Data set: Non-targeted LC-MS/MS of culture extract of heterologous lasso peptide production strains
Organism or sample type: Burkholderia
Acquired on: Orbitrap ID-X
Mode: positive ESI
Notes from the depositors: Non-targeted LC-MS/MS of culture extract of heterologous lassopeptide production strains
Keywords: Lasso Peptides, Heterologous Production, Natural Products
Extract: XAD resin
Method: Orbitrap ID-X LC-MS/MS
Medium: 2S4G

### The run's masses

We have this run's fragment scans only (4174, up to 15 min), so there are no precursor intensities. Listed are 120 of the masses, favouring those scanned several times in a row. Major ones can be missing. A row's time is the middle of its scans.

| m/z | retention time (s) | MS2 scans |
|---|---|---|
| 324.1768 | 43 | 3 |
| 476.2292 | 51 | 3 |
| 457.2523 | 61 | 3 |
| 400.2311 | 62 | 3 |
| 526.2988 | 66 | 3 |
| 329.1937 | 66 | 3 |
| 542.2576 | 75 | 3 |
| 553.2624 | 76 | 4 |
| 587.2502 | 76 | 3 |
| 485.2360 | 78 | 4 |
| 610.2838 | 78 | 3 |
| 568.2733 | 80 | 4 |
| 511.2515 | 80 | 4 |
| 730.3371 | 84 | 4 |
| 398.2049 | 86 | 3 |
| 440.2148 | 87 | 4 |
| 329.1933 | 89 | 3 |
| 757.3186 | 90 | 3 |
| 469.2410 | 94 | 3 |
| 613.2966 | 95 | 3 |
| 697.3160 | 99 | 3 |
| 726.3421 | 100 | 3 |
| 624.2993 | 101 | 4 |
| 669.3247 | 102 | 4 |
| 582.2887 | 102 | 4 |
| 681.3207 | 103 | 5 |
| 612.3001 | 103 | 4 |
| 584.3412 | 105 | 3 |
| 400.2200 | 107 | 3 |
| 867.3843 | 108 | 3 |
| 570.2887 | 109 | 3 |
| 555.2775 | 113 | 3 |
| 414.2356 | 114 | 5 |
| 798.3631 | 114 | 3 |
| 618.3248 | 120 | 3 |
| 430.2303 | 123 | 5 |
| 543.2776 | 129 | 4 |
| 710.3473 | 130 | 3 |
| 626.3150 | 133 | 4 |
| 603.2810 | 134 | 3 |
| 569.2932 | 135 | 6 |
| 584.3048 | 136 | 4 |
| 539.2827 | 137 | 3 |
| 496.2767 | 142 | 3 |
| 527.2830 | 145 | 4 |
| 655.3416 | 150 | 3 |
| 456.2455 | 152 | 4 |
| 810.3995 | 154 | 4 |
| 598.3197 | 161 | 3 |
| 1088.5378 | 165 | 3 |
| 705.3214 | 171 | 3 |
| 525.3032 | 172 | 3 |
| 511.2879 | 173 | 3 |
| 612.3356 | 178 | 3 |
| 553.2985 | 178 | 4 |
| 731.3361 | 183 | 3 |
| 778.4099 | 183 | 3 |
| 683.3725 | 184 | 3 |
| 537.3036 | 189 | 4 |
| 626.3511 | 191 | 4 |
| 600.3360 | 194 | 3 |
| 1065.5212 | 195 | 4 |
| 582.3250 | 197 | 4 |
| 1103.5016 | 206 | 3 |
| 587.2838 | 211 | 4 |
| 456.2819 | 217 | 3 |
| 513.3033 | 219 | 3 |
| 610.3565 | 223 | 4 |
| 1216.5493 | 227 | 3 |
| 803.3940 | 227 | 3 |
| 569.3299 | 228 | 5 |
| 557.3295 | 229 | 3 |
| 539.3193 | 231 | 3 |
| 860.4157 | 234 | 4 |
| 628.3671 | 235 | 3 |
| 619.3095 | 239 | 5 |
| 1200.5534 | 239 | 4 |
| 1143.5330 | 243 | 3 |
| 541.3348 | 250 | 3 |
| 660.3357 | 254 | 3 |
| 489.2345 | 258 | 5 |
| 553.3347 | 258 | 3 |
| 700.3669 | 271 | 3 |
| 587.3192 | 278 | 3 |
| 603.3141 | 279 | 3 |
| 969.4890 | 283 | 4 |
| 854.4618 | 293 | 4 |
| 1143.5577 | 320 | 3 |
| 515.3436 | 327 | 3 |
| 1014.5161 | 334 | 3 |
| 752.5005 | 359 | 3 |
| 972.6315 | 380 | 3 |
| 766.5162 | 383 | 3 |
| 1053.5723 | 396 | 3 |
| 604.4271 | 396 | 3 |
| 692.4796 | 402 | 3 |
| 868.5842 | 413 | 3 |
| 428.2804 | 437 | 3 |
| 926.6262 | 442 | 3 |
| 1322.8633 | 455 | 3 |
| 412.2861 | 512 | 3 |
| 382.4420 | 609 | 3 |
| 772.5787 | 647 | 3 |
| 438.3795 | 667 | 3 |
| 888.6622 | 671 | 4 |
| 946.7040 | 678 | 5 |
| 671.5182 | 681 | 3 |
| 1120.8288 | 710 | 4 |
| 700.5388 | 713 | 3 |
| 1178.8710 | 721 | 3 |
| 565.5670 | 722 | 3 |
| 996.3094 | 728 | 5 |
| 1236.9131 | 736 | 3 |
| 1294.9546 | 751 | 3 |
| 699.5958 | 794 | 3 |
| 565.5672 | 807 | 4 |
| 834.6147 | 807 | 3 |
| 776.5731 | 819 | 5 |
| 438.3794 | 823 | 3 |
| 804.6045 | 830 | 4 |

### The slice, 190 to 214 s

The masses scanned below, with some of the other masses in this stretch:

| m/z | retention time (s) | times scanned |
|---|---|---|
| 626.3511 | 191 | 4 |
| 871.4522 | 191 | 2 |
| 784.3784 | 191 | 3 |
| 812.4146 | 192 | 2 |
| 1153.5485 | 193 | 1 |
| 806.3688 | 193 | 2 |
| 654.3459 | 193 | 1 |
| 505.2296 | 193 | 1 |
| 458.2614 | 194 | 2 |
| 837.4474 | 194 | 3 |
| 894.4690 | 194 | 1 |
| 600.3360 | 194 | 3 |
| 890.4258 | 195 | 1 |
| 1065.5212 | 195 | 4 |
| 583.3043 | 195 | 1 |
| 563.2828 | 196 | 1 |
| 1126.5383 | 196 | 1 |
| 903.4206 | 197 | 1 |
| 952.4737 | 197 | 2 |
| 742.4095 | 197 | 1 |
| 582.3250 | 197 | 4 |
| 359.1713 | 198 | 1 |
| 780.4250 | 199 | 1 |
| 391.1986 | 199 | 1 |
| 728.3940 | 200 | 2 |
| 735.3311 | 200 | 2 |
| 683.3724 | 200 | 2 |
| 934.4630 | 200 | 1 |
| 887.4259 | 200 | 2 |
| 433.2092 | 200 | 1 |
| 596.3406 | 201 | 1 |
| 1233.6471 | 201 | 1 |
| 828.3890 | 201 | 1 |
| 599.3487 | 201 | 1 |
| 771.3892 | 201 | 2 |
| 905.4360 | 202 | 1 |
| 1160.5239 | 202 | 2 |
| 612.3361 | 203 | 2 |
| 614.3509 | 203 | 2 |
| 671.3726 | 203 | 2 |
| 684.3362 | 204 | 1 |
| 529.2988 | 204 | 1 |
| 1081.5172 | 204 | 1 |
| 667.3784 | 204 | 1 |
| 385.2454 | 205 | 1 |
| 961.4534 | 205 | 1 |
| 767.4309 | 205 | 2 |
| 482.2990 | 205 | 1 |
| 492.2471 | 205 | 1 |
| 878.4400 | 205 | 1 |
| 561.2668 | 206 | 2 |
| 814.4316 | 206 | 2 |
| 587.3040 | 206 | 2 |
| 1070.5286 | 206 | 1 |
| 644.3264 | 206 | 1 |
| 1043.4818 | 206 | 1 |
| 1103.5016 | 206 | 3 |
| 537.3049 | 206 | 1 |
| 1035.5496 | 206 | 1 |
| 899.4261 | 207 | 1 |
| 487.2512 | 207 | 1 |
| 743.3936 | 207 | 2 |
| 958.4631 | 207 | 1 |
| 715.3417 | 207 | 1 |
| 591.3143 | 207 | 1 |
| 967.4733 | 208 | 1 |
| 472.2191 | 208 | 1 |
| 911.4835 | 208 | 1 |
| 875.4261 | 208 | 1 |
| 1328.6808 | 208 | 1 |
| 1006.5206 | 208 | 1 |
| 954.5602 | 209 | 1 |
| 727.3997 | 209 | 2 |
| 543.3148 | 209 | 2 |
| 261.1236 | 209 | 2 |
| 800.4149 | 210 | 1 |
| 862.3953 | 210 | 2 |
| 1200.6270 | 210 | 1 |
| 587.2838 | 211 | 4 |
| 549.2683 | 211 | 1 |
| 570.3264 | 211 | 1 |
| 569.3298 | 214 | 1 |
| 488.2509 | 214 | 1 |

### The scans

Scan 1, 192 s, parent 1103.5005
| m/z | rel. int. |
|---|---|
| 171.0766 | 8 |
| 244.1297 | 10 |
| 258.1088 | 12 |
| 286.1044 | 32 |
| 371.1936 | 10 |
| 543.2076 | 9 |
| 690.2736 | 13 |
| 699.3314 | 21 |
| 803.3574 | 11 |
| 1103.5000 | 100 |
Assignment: By mass alone: 171.0766 C7H11N2O3+.

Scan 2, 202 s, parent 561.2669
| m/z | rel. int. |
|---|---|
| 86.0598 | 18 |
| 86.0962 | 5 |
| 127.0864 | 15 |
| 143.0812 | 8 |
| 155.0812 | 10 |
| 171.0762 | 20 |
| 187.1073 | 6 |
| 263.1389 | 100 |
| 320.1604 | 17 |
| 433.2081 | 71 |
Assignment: Likely formula C26H36N6O8 ([M+H]+, ion C26H37N6O8+).
Fragment ions:
  86.0598 = C4H8NO+
  86.0962 = C5H12N+
  143.0812 = C6H11N2O2+
  171.0762 = C7H11N2O3+
  187.1073 = C8H15N2O3+
  263.1389 = C14H19N2O3+
  320.1604 = C16H22N3O4+
  433.2081 = C21H29N4O6+

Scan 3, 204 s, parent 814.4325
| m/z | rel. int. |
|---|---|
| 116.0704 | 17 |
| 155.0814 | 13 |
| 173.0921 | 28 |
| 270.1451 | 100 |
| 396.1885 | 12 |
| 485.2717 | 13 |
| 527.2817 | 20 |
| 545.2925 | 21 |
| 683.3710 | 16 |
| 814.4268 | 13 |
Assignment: By mass alone: 173.0921 C7H13N2O3+, 116.0704 C5H10NO2+.

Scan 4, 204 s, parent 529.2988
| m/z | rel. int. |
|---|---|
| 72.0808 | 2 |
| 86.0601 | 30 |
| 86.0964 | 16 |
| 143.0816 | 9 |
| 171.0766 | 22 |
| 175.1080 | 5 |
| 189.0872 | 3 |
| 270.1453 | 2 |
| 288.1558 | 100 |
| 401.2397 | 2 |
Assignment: Best ion formula, uncertain: C23H41N6O8+.
Fragment ions:
  86.0601 = C4H8NO+
  86.0964 = C5H12N+
  143.0816 = C6H11N2O2+
  171.0766 = C7H11N2O3+
  175.1080 = C7H15N2O3+
  288.1558 = C12H22N3O5+

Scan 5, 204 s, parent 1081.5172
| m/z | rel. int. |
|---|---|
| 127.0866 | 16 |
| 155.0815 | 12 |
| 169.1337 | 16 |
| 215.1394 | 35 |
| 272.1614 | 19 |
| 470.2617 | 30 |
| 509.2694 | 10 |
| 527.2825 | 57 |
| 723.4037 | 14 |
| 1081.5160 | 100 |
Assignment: By mass alone: 169.1337 C9H17N2O+.

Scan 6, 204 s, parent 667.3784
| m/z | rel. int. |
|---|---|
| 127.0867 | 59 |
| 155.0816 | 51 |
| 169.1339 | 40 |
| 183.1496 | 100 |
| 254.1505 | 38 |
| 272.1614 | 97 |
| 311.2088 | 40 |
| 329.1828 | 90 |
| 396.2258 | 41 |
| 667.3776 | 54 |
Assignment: Likely formula C30H50N8O9 ([M+H]+, ion C30H51N8O9+).
Fragment ions:
  169.1339 = C9H17N2O+
  183.1496 = C10H19N2O+
  254.1505 = C12H20N3O3+
  311.2088 = C15H27N4O3+
  667.3776 = C30H51N8O9+ (precursor)

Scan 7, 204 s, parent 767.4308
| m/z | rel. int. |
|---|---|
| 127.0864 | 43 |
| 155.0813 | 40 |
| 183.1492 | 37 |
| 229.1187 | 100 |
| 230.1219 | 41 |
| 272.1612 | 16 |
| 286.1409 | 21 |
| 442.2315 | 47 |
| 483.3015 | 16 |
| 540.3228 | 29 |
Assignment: Unknown.

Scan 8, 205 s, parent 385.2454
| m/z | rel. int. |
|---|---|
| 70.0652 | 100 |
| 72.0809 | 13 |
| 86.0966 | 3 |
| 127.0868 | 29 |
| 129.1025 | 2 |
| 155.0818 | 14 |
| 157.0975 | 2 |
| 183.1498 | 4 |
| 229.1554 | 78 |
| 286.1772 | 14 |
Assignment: Likely formula C18H32N4O5 ([M+H]+, ion C18H33N4O5+). Class: Polypeptides.
Fragment ions:
  70.0652 = C4H8N+
  72.0809 = C4H10N+
  229.1554 = C11H21N2O3+
  286.1772 = C13H24N3O4+ (loss of C5H9NO)
Possible structures for C18H32N4O5 [M+H]+ (probability):
  CC(C)CC(NC(=O)C1CCCN1C(=O)CNC(=O)C(N)C(C)C)C(=O)O (in silico) (4%)
  CCC(C)C(NC(=O)C1CCCN1C(=O)CNC(=O)C(N)C(C)C)C(=O)O (in silico) (4%)
  CCC(C)C(NC(=O)C1CCCN1C(=O)C(NC(=O)CN)C(C)C)C(=O)O (in silico) (3%)
  not listed (89%)

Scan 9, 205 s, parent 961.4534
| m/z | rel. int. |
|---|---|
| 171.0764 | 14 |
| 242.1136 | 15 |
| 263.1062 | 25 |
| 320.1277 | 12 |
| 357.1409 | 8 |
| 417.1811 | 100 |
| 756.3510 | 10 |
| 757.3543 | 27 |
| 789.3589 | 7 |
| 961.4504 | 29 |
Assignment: By mass alone: 171.0764 C7H11N2O3+.

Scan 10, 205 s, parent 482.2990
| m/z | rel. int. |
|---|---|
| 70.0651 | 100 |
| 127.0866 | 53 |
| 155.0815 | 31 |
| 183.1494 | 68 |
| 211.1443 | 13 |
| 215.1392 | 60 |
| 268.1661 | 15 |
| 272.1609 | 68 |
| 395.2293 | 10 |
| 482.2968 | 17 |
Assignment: Likely formula C23H39N5O6 ([M+H]+, ion C23H40N5O6+).
Fragment ions:
  70.0651 = C4H8N+
  183.1494 = C10H19N2O+
  211.1443 = C11H19N2O2+
  215.1392 = C10H19N2O3+
  268.1661 = C13H22N3O3+
  272.1609 = C12H22N3O4+
  395.2293 = C19H31N4O5+ (loss of C4H9NO)
  482.2968 = C23H40N5O6+ (precursor)

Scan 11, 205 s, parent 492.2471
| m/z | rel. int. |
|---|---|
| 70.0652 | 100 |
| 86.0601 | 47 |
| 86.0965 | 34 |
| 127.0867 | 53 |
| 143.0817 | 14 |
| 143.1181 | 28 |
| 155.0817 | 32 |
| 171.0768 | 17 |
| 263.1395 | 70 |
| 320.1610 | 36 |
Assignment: Likely formula C23H33N5O7 ([M+H]+, ion C23H34N5O7+).
Fragment ions:
  70.0652 = C4H8N+
  86.0601 = C4H8NO+
  86.0965 = C5H12N+
  143.0817 = C6H11N2O2+
  143.1181 = C7H15N2O+
  171.0768 = C7H11N2O3+
  263.1395 = C14H19N2O3+
  320.1610 = C16H22N3O4+

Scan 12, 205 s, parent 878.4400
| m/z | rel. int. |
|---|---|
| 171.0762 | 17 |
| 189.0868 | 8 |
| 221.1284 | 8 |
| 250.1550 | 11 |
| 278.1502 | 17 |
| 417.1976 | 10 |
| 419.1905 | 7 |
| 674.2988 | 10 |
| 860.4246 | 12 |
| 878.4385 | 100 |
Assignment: By mass alone: 171.0762 C7H11N2O3+.

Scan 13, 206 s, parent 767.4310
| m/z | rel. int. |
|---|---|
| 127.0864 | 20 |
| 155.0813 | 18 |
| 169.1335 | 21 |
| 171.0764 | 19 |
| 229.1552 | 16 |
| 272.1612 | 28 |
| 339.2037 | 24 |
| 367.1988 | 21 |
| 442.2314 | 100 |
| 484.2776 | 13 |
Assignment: By mass alone: 171.0764 C7H11N2O3+, 169.1335 C9H17N2O+.

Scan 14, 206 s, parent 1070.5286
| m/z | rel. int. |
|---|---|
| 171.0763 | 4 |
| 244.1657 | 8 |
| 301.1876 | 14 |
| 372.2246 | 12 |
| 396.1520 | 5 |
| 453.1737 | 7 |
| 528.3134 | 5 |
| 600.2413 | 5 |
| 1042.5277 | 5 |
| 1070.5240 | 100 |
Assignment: By mass alone: 171.0763 C7H11N2O3+.

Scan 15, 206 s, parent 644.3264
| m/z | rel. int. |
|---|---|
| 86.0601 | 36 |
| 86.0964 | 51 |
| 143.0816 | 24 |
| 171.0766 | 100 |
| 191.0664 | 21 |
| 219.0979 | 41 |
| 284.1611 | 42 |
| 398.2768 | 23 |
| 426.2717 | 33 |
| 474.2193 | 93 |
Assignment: Likely formula C27H45N7O11 ([M+H]+, ion C27H46N7O11+).
Fragment ions:
  86.0601 = C4H8NO+
  86.0964 = C5H12N+
  143.0816 = C6H11N2O2+
  171.0766 = C7H11N2O3+
  191.0664 = C6H11N2O5+
  219.0979 = C8H15N2O5+
  474.2193 = C19H32N5O9+

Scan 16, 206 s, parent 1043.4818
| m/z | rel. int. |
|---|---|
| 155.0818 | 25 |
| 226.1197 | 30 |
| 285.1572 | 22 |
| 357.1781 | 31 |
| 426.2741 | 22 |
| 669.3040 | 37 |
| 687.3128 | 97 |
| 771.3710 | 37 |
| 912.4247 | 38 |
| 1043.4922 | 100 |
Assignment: No confident match or formula.

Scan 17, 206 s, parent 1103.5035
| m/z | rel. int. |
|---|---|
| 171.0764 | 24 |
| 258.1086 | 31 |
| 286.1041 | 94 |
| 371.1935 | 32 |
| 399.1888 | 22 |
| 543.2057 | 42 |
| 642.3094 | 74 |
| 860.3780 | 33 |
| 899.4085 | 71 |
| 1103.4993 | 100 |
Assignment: By mass alone: 171.0764 C7H11N2O3+.

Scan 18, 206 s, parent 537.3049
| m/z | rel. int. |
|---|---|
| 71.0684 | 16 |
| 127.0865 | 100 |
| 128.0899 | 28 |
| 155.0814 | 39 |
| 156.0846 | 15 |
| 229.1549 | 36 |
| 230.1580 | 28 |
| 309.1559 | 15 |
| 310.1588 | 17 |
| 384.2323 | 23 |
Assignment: Likely formula C25H40N6O7 ([M+H]+, ion C25H41N6O7+). This scan alone may not settle the call.
Fragment ions:
  229.1549 = C11H21N2O3+
  309.1559 = C14H21N4O4+

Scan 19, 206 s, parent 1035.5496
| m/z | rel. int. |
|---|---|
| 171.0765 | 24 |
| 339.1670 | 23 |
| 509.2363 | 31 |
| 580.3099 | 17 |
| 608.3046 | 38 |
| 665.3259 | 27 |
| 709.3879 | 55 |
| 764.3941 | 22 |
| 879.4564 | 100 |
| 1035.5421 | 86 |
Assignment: By mass alone: 171.0765 C7H11N2O3+.

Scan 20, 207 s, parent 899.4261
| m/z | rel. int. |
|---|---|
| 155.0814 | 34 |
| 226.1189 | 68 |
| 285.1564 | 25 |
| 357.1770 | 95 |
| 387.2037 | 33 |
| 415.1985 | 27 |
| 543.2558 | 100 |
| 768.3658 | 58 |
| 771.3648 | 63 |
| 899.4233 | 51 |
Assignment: No confident match or formula.

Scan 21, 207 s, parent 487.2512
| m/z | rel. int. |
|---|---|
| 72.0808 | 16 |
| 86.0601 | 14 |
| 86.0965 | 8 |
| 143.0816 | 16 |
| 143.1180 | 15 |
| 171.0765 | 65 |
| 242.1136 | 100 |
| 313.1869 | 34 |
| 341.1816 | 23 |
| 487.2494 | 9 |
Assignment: Likely formula C20H34N6O8 ([M+H]+, ion C20H35N6O8+).
Fragment ions:
  72.0808 = C4H10N+
  86.0601 = C4H8NO+
  86.0965 = C5H12N+
  143.0816 = C6H11N2O2+
  143.1180 = C7H15N2O+
  171.0765 = C7H11N2O3+
  242.1136 = C10H16N3O4+
  341.1816 = C15H25N4O5+
  487.2494 = C20H35N6O8+ (precursor)

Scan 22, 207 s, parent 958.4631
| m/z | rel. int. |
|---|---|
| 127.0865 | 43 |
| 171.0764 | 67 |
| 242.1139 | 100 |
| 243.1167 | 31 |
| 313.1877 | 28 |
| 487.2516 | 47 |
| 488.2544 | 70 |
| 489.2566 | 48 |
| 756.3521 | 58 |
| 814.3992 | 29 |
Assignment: By mass alone: 171.0764 C7H11N2O3+.

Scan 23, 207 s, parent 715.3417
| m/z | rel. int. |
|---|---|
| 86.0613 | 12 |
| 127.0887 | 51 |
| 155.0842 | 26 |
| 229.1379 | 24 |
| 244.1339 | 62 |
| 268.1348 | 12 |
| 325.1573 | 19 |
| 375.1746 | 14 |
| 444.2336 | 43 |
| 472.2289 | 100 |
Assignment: Likely formula C33H46N8O10 ([M+H]+, ion C33H47N8O10+). This scan alone may not settle the call.
Fragment ions:
  244.1339 = C15H18NO2+
  325.1573 = C8H21N8O6+

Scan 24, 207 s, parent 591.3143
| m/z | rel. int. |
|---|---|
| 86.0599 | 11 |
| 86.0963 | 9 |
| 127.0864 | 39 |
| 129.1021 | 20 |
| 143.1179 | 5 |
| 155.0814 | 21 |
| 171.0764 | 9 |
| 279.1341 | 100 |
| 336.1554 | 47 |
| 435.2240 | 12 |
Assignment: Likely formula C28H42N6O8 ([M+H]+, ion C28H43N6O8+).
Fragment ions:
  86.0599 = C4H8NO+
  86.0963 = C5H12N+
  129.1021 = C6H13N2O+
  143.1179 = C7H15N2O+
  171.0764 = C7H11N2O3+
  279.1341 = C14H19N2O4+
  336.1554 = C16H22N3O5+
  435.2240 = C21H31N4O6+

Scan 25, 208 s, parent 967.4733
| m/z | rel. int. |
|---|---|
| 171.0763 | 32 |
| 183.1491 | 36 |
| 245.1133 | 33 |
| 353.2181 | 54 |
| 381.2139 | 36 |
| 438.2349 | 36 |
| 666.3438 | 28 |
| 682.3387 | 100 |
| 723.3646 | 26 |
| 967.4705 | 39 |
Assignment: By mass alone: 171.0763 C7H11N2O3+.

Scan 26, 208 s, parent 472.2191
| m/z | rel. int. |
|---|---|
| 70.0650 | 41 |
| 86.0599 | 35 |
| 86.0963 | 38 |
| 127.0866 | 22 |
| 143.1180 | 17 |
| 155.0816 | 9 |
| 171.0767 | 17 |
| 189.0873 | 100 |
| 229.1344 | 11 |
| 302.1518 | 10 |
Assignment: Best ion formula, uncertain: C23H30N5O6+.
Fragment ions:
  70.0650 = C4H8N+
  86.0599 = C4H8NO+
  86.0963 = C5H12N+
  143.1180 = C7H15N2O+
  171.0767 = C7H11N2O3+
  189.0873 = C7H13N2O4+
  229.1344 = C14H17N2O+

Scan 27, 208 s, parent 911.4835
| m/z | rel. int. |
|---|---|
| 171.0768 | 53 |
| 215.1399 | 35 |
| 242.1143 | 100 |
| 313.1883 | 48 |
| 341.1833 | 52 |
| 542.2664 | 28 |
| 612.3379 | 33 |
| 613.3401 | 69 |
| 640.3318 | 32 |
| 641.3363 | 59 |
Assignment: By mass alone: 171.0768 C7H11N2O3+.

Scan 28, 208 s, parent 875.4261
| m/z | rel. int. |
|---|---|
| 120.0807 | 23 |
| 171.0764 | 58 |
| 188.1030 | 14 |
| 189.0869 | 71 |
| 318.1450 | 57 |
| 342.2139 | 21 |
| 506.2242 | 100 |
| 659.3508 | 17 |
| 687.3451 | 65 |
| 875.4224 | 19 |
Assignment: By mass alone: 171.0764 C7H11N2O3+, 120.0807 C8H10N+. Commonly read as 120.0807 (phenylalanine immonium), though other structures fit.

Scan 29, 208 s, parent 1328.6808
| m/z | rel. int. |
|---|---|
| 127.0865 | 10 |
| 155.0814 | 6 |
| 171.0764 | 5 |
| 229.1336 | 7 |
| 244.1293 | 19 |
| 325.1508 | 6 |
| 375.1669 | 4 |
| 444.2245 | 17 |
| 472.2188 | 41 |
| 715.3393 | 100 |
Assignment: No confident match or formula.

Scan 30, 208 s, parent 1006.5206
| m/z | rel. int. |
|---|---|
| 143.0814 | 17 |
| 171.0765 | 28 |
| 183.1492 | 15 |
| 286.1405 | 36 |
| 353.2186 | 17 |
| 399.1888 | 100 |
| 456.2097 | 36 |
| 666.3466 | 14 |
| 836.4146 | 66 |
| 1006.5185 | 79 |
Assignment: By mass alone: 171.0765 C7H11N2O3+, 143.0814 C6H11N2O2+.

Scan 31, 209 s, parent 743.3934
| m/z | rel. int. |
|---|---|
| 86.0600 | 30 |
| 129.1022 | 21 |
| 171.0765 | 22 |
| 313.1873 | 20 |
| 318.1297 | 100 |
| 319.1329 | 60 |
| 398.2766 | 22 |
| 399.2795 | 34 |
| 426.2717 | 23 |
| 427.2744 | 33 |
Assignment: Best ion formula, uncertain: C32H55N8O12+.
Fragment ions:
  86.0600 = C4H8NO+
  129.1022 = C6H13N2O+
  171.0765 = C7H11N2O3+
  318.1297 = C12H20N3O7+
  399.2795 = C28H35N2+

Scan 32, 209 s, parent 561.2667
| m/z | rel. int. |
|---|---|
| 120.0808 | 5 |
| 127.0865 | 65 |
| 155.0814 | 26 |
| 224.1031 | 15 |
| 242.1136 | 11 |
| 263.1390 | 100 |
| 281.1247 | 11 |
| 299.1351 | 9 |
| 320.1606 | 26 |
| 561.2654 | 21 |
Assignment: Likely formula C26H36N6O8 ([M+H]+, ion C26H37N6O8+). Class: Polypeptides.
Fragment ions:
  120.0808 = C8H10N+
  224.1031 = C10H14N3O3+
  242.1136 = C10H16N3O4+
  263.1390 = C14H19N2O3+
  281.1247 = C12H17N4O4+
  299.1351 = C12H19N4O5+
  320.1606 = C16H22N3O4+
  561.2654 = C26H37N6O8+ (precursor)
Possible structures for C26H36N6O8 [M+H]+ (probability):
  NCC(=O)N1CCCC1C(=O)NC(CO)C(=O)NCC(=O)N1CCCC1C(=O)NC(Cc1ccccc1)C(=O)O (in silico) (19%)
  not listed (81%)

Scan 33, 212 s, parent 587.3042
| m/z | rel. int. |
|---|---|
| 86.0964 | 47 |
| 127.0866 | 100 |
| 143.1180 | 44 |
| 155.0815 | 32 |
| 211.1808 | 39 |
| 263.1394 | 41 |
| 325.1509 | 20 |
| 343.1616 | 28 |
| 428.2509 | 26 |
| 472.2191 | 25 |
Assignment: Likely formula C25H42N6O10 ([M+H]+, ion C25H43N6O10+). This scan alone may not settle the call.
Fragment ions:
  86.0964 = C5H12N+
  143.1180 = C7H15N2O+
  211.1808 = C12H23N2O+
  263.1394 = C14H19N2O3+

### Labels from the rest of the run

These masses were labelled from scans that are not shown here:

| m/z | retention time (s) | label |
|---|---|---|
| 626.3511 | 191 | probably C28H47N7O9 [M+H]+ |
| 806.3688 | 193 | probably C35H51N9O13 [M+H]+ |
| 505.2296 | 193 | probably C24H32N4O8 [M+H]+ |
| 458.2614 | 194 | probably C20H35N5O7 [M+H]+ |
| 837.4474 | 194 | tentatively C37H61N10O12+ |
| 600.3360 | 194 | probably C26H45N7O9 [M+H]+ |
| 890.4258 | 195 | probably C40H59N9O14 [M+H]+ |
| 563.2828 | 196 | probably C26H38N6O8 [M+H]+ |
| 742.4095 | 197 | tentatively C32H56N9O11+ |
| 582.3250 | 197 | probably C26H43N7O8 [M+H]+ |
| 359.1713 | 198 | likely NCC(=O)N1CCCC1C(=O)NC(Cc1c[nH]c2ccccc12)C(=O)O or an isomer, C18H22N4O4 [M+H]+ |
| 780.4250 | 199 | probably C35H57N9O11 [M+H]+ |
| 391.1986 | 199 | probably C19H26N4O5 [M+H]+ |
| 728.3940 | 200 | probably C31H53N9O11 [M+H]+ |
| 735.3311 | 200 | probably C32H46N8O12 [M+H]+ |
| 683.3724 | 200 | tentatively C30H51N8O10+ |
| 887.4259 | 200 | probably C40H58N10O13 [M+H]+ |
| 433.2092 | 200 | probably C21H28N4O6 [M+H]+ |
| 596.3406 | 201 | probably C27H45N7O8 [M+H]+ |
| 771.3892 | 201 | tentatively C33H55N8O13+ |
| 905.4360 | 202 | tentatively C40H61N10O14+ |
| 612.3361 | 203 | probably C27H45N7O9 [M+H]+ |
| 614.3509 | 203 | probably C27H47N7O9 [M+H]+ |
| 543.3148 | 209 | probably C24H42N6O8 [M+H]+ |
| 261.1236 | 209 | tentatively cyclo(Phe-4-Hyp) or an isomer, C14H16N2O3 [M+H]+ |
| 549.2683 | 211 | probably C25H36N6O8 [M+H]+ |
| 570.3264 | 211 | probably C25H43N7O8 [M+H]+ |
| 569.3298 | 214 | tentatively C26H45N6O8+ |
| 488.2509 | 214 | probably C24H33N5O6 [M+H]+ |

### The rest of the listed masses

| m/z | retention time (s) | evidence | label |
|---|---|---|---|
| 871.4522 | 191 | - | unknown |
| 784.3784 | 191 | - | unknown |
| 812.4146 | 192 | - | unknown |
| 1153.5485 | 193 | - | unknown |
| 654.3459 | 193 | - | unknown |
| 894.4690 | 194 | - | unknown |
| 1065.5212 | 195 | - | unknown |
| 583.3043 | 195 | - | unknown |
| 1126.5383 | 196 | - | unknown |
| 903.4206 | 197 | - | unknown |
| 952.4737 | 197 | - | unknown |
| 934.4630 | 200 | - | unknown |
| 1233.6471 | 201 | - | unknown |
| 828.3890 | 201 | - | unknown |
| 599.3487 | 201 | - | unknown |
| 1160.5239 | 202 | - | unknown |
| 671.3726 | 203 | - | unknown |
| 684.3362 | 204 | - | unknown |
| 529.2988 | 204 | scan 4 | tentatively C23H41N6O8+ |
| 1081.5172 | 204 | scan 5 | unknown |
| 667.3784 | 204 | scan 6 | probably C30H50N8O9 [M+H]+ |
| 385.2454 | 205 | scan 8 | probably C18H32N4O5 [M+H]+ |
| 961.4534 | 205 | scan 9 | unknown |
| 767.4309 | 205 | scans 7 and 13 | unknown |
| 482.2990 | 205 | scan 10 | probably C23H39N5O6 [M+H]+ |
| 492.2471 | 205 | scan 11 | probably C23H33N5O7 [M+H]+ |
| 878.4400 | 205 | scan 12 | unknown |
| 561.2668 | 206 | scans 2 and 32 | probably C26H36N6O8 [M+H]+ |
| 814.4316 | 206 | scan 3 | unknown |
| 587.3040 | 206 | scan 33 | probably C25H42N6O10 [M+H]+ |
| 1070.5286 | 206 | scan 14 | unknown |
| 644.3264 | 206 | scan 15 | probably C27H45N7O11 [M+H]+ |
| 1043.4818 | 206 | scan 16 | unknown |
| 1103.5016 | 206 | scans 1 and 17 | unknown |
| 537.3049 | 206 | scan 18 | probably C25H40N6O7 [M+H]+ |
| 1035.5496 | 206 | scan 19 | unknown |
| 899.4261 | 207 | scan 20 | unknown |
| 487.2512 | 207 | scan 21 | probably C20H34N6O8 [M+H]+ |
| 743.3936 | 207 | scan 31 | tentatively C32H55N8O12+ |
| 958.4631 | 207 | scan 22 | unknown |
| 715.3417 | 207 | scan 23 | probably C33H46N8O10 [M+H]+ |
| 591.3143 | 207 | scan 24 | probably C28H42N6O8 [M+H]+ |
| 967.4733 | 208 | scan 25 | unknown |
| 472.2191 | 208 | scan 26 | tentatively C23H30N5O6+ |
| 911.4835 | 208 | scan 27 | unknown |
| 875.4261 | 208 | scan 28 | unknown |
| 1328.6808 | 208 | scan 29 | unknown |
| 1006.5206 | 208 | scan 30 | unknown |
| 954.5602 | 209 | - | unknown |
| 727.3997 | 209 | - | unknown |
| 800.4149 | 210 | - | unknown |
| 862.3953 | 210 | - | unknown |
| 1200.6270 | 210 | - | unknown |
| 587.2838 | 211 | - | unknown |